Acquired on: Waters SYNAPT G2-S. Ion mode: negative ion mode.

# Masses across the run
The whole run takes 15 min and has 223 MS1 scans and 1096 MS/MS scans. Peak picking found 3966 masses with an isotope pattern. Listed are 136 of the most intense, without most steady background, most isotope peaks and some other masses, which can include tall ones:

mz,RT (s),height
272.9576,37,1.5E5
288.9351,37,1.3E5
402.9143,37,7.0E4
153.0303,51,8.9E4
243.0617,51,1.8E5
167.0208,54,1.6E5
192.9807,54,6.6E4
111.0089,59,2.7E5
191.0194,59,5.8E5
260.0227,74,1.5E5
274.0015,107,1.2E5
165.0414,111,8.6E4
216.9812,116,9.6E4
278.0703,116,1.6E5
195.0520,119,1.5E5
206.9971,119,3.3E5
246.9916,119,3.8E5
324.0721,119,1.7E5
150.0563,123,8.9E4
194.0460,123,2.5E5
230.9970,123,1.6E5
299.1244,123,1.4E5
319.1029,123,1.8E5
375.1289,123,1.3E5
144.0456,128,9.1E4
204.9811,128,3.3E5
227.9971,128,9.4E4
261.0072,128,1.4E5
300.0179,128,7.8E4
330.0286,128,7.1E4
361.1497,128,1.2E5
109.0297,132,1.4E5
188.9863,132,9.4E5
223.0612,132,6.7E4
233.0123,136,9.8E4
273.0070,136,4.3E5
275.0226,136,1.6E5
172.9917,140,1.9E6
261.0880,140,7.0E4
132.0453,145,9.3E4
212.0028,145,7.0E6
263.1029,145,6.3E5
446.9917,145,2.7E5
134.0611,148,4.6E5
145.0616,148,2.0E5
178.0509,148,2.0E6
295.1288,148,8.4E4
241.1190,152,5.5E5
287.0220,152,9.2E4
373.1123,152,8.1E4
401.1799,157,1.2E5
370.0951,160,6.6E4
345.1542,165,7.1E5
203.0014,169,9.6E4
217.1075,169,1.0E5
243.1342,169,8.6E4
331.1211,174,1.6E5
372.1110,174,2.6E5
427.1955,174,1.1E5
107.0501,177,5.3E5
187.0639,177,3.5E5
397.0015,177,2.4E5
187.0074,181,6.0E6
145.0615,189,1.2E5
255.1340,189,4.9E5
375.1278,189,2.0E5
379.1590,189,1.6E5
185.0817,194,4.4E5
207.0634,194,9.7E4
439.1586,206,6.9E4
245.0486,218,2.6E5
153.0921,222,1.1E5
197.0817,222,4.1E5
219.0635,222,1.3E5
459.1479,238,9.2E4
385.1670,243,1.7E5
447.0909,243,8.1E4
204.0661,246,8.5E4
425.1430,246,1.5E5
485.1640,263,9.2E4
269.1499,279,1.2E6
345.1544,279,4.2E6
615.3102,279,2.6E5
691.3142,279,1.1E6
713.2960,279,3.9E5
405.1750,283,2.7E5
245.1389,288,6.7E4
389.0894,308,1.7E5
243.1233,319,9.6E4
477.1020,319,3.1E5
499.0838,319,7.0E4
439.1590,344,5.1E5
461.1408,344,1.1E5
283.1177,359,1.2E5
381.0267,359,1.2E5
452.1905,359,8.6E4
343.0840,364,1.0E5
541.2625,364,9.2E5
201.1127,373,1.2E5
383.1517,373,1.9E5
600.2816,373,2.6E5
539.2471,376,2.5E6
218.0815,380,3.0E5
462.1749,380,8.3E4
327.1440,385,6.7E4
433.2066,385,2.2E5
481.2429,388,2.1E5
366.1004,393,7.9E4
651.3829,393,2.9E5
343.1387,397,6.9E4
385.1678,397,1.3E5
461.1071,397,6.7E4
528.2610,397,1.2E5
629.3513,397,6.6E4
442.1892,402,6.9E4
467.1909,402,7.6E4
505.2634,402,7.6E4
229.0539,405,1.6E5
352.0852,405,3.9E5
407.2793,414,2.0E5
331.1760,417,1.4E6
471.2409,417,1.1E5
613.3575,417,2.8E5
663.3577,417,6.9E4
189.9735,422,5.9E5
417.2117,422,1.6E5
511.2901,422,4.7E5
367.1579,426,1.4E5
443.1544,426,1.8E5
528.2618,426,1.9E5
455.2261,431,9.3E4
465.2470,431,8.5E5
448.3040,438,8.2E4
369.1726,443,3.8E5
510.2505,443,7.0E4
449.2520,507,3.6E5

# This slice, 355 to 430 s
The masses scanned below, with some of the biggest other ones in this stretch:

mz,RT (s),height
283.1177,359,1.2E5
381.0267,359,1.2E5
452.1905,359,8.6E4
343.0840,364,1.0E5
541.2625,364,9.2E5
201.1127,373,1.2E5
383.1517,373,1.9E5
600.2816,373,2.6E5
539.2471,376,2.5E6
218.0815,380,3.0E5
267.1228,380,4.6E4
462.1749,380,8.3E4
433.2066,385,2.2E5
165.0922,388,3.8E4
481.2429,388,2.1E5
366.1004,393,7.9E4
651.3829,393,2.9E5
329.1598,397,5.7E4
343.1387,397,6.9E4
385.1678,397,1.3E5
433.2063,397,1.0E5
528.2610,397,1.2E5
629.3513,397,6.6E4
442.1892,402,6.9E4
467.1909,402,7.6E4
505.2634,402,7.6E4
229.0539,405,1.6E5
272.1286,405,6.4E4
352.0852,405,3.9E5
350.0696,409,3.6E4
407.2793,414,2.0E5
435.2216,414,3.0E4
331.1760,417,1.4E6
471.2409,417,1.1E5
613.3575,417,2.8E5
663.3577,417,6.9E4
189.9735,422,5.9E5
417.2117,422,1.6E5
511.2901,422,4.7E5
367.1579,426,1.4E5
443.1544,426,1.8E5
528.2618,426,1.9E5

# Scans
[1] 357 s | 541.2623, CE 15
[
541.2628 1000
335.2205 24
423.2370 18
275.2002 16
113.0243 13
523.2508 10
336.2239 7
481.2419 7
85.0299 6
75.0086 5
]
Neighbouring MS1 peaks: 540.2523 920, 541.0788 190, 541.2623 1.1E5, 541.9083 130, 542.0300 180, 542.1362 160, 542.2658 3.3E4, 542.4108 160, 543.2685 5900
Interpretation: Ion formula probably C27H41O11-. This scan alone may not settle the call.
Peak assignments:
- 541.2628 C27H41O11- (precursor)
- 523.2508 C27H39O10- (loss of H2O)
- 481.2419 C25H37O9- (loss of C2H4O2)
- 423.2370 C23H35O7-
- 335.2205 C20H31O4-
- 275.2002 C18H27O2-
- 113.0243 C5H5O3-
- 85.0299 C4H5O2-
- 75.0086 C2H3O3-

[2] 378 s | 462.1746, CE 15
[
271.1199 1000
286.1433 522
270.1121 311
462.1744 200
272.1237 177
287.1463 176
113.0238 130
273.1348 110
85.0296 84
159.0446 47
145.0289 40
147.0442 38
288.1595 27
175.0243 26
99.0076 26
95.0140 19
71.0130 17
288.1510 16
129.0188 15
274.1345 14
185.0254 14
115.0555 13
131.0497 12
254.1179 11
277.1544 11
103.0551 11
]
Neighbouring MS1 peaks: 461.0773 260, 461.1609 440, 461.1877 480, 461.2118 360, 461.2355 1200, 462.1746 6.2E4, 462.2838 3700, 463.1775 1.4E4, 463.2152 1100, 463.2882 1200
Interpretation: Ion formula probably C23H28NO9-.
Peak assignments:
- 462.1744 C23H28NO9- (precursor)
- 286.1433 C17H20NO3-
- 273.1348 C13H21O6-
- 271.1199 C13H19O6-
- 270.1121 C16H16NO3-
- 159.0446 C10H7O2-
- 145.0289 C9H5O2-
- 113.0238 C5H5O3-
- 85.0296 C4H5O2-

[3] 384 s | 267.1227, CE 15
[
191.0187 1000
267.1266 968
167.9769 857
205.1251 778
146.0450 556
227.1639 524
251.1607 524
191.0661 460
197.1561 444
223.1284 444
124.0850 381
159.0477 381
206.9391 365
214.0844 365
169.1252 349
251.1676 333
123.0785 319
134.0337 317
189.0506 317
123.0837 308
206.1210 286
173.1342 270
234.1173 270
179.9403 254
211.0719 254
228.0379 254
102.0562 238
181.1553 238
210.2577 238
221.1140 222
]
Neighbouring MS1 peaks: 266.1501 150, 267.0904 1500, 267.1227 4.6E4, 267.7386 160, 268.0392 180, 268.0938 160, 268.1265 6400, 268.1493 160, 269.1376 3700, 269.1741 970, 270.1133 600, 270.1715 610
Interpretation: No formula scored well. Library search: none.

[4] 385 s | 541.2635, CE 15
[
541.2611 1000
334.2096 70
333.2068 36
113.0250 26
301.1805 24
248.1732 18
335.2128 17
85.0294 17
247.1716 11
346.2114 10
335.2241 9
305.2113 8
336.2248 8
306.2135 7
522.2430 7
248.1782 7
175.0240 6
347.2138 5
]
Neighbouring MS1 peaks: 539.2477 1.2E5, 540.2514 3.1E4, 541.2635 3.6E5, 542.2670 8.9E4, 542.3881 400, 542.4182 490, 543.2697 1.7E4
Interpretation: Ion C27H41O11-, likely [M+CH3COO]- of C25H38O9; structure open. This ion alone may not settle the call.
Peak assignments:
- 541.2611 C27H41O11- (precursor)
- 335.2241 C20H31O4-
- 333.2068 C20H29O4-
- 305.2113 C19H29O3-
- 301.1805 C19H25O3-
- 247.1716 C16H23O2-
- 175.0240 C6H7O6-
- 113.0250 C5H5O3-
- 85.0294 C4H5O2-

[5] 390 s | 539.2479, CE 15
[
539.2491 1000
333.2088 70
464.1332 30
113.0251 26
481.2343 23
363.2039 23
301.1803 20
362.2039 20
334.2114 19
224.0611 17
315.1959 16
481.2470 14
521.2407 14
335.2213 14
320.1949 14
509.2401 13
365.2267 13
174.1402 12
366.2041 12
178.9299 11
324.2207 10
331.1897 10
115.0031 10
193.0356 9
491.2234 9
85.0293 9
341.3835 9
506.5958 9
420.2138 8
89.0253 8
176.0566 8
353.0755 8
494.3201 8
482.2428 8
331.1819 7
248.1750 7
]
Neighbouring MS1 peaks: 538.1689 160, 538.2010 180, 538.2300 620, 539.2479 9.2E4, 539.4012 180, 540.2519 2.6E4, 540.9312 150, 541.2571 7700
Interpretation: Neutral losses: H2O to 521.2407, CH2O to 509.2401. No formula scored well. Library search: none.

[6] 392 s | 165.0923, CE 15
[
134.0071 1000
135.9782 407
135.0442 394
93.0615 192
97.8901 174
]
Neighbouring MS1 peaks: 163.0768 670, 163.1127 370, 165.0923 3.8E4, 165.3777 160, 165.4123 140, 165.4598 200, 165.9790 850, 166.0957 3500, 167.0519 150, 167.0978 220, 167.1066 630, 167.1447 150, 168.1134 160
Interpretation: Ion C10H13O2-, likely [M-H]- of C10H14O2; structure open. Much of the strong signal is not assigned to this ion.

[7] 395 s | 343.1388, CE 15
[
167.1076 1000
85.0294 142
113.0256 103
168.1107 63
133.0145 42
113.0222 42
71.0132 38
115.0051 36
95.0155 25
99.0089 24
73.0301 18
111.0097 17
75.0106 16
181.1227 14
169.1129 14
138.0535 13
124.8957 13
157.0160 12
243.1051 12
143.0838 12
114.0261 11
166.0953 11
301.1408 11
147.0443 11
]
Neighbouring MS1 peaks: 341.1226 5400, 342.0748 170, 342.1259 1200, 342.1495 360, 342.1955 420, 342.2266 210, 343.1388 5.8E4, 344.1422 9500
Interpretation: Ion C16H23O8-, likely [M-H]- of C16H24O8; structure open. This scan alone may not settle the call.
Peak assignments:
- 167.1076 C10H15O2-
- 133.0145 C4H5O5-
- 113.0256 C5H5O3-
- 85.0294 C4H5O2-

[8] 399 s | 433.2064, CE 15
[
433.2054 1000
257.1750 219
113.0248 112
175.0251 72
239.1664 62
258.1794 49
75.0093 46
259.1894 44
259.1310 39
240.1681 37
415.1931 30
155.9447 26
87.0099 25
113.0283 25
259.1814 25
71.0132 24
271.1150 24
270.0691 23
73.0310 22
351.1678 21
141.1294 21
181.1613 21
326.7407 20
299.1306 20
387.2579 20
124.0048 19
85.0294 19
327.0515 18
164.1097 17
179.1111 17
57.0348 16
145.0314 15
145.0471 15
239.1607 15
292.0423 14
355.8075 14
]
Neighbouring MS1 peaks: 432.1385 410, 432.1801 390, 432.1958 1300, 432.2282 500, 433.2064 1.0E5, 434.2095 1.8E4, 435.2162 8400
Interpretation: Composition C20H33O10-; not identified further. This scan alone may not settle the call.
Peak assignments:
- 433.2054 C20H33O10- (precursor)
- 351.1678 C15H27O9- (loss of C5H6O)
- 299.1306 C18H19O4-
- 259.1894 C14H27O4-
- 257.1750 C14H25O4-
- 239.1664 C14H23O3-
- 181.1613 C12H21O-
- 175.0251 C6H7O6-
- 141.1294 C9H17O-
- 113.0248 C5H5O3-
- 87.0099 C3H3O3-
- 85.0294 C4H5O2-
- 75.0093 C2H3O3-
- 71.0132 C3H3O2-
- 57.0348 C3H5O-

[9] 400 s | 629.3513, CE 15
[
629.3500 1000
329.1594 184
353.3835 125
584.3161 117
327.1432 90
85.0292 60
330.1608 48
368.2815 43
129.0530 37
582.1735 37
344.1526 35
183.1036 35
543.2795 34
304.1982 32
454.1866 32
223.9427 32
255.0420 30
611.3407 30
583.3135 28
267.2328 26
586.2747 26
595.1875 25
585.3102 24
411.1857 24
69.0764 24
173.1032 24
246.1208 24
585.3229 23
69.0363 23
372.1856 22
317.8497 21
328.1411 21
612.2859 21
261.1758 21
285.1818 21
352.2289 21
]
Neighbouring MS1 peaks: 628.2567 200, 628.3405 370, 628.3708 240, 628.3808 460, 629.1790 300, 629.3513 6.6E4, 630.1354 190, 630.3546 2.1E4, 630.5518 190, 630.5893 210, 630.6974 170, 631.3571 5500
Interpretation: Neutral losses: H2O to 611.3407, C2H6O to 583.3135. No formula scored well. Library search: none.

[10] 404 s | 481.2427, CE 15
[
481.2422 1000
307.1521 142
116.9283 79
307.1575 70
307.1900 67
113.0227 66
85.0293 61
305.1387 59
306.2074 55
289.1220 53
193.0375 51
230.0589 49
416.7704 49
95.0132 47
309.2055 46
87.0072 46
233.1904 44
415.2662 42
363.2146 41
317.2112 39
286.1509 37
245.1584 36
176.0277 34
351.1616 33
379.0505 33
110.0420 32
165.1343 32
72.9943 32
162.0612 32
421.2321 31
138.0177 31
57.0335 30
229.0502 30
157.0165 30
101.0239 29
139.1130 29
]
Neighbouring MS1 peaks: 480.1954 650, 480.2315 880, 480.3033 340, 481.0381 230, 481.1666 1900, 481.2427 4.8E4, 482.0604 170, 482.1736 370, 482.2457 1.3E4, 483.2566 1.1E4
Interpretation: Ion formula probably C25H37O9-. This spectrum alone may not be enough to confirm it.

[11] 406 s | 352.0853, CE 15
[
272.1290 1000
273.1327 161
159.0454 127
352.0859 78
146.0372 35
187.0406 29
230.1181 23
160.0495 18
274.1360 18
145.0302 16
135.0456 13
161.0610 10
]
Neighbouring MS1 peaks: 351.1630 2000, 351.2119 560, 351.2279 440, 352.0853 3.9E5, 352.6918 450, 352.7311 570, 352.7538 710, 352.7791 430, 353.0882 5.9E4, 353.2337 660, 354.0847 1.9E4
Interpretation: Ion C16H18NO6S-, likely [M-H]- of C16H19NO6S; structure open.
Peak assignments:
- 352.0859 C16H18NO6S- (precursor)
- 272.1290 C16H18NO3- (loss of SO3)
- 159.0454 C10H7O2-

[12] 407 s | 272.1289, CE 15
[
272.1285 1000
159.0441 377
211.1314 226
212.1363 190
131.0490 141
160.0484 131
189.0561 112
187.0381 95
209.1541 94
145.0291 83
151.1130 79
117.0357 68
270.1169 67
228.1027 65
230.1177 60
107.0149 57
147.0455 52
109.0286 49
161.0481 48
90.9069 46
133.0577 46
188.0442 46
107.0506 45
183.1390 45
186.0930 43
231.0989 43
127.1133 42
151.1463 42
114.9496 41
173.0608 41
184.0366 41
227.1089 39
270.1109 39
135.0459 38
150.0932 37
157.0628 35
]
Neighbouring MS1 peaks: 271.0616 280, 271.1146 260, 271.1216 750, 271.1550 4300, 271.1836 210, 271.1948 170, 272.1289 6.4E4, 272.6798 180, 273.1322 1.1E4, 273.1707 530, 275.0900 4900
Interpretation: Appears at about the same time as scan 11, which has this ion among its fragments, so it may be a piece broken off in the ion source. From this scan alone: Ion formula probably C16H18NO3-.
Candidates for C16H19NO3 [M-H]-, with the chance of each:
- 0.09 Cc1cc(=O)oc2c(CN3CCCCC3)c(O)ccc12
- 0.07 Cc1cc2oc(=O)cc(CN3CCCCC3)c2cc1O
- 0.04 4-methoxy-3-(piperidine-1-carbonyl)-2,3-dihydroinden-1-one, COc1cccc2c1C(C(=O)N1CCCCC1)CC2=O
- 0.03 Cc1c(O)ccc2c(CN3CCCCC3)cc(=O)oc12
- 0.03 O=C(C=CC=Cc1ccc(O)c(O)c1)N1CCCCC1
- 0.74 other
Peak assignments:
- 272.1285 C16H18NO3- (precursor)
- 230.1177 C14H16NO2- (loss of C2H2O)
- 228.1027 C14H14NO2- (loss of C2H4O)
- 227.1089 C15H15O2- (loss of CH3NO)
- 189.0561 C11H9O3- (loss of C5H9N)
- 186.0930 C12H12NO- (loss of C4H6O2)
- 173.0608 C11H9O2- (loss of C5H9NO)
- 159.0441 C10H7O2-
- 151.1130 C10H15O-
- 150.0932 C9H12NO-
- 147.0455 C9H7O2-
- 145.0291 C9H5O2-
- 135.0459 C8H7O2-
- 131.0490 C9H7O-
- 117.0357 C8H5O-
- 109.0286 C6H5O2-
- 107.0506 C7H7O-

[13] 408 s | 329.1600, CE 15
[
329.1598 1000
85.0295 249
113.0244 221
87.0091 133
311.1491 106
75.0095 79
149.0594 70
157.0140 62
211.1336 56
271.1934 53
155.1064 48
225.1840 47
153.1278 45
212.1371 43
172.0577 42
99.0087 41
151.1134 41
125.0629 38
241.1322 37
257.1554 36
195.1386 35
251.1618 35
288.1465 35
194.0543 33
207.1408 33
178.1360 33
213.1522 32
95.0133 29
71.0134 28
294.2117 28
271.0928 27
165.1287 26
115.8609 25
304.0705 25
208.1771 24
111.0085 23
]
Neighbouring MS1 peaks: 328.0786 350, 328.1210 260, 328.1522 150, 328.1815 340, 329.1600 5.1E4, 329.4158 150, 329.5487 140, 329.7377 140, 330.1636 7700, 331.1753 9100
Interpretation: Ion formula probably C16H25O7-.
Peak assignments:
- 329.1598 C16H25O7- (precursor)
- 311.1491 C16H23O6- (loss of H2O)
- 211.1336 C12H19O3-
- 207.1408 C13H19O2-
- 195.1386 C12H19O2-
- 165.1287 C11H17O-
- 157.0140 C6H5O5-
- 153.1278 C10H17O-
- 151.1134 C10H15O-
- 113.0244 C5H5O3-
- 111.0085 C5H3O3-
- 99.0087 C4H3O3-
- 95.0133 C5H3O2-
- 87.0091 C3H3O3-
- 85.0295 C4H5O2-
- 75.0095 C2H3O3-
- 71.0134 C3H3O2-

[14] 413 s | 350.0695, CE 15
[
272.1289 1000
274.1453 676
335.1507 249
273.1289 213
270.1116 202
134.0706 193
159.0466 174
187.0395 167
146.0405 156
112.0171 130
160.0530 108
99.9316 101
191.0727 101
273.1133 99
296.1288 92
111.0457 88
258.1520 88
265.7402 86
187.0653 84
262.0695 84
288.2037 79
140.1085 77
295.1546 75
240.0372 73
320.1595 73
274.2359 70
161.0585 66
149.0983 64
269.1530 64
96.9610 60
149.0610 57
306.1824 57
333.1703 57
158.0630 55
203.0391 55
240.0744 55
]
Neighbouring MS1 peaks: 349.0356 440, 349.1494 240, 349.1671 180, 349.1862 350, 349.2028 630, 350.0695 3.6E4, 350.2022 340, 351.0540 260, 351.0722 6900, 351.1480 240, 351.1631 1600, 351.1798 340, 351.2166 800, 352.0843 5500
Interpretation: Neutral losses: SO3 to 270.1116. No formula scored well. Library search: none.

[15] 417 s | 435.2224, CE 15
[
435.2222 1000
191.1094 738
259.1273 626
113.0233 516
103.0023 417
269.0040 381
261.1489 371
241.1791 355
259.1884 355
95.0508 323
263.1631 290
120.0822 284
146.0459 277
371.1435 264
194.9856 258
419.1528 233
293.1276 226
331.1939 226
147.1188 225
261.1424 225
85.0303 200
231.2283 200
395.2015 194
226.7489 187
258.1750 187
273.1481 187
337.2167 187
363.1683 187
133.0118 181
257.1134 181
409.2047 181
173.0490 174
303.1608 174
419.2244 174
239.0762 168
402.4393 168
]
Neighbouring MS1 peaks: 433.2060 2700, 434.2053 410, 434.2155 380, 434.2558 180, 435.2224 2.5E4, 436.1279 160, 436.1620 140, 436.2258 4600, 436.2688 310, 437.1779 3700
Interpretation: Ion formula probably C20H35O10-. This ion alone may not settle the call. Much of the strong signal is not assigned to this ion.

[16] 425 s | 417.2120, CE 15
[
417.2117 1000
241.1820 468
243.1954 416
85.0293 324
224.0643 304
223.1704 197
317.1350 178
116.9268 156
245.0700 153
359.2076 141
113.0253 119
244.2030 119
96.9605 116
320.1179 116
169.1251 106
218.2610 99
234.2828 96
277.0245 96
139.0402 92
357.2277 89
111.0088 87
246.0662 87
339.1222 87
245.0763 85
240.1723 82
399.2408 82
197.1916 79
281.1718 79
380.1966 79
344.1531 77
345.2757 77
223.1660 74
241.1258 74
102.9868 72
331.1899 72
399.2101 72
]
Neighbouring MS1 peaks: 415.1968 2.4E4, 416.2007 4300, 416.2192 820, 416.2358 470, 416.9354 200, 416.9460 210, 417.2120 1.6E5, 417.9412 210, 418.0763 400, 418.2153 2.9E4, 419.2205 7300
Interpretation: Ion formula probably C20H33O9-.

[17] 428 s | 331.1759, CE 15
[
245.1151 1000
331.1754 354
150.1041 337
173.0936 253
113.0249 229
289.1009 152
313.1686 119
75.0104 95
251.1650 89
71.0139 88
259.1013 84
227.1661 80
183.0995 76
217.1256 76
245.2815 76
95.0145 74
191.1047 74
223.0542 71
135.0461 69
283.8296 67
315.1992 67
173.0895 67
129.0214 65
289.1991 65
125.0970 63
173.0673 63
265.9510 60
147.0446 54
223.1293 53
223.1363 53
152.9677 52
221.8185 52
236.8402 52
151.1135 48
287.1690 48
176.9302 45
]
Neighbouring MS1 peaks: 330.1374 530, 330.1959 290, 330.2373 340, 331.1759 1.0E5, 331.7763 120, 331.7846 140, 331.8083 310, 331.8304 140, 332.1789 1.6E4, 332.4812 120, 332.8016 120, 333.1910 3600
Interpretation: Ion formula probably C16H27O7-. This scan alone may not settle the call. Much of the strong signal is not assigned to this ion.

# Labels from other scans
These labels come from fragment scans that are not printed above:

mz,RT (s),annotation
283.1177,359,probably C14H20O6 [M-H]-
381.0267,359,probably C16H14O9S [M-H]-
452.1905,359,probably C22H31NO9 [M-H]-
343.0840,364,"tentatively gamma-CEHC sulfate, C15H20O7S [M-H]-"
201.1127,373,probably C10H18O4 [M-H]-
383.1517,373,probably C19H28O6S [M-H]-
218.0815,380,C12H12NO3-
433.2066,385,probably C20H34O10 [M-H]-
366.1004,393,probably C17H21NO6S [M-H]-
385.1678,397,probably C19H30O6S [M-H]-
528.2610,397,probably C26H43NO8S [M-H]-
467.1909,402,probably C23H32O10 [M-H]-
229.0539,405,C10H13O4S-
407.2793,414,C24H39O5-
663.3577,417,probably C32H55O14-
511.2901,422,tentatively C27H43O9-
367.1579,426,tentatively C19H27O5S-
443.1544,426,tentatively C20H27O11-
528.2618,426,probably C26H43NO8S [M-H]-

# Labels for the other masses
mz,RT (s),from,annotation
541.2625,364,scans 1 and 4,probably C25H38O9 [M+CH3COO]-
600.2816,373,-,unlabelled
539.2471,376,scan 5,unlabelled
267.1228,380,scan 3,unlabelled
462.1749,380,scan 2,tentatively C23H28NO9-
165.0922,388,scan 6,probably C10H14O2 [M-H]- (the spectrum may be mixed)
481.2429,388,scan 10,tentatively C25H37O9-
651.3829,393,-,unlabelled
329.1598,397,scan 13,tentatively C16H25O7-
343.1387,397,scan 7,probably C16H24O8 [M-H]-
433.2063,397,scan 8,probably C20H33O10-
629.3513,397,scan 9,unlabelled
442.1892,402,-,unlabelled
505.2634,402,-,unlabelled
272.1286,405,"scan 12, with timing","C16H18NO3-, probably an in-source fragment of the molecule that gives 352.0852 (C16H19NO6S)"
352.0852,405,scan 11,probably C16H19NO6S [M-H]-
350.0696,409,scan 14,unlabelled
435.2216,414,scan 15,tentatively C20H35O10- (the spectrum may be mixed)
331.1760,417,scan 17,tentatively C16H27O7- (the spectrum may be mixed)
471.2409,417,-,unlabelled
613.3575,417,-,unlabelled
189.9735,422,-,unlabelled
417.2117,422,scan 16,tentatively C20H33O9-

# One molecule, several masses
- At 405 s, 2 masses probably come from one molecule, C16H19NO6S: 352.0852 [M-H]- and 272.1286 fragment.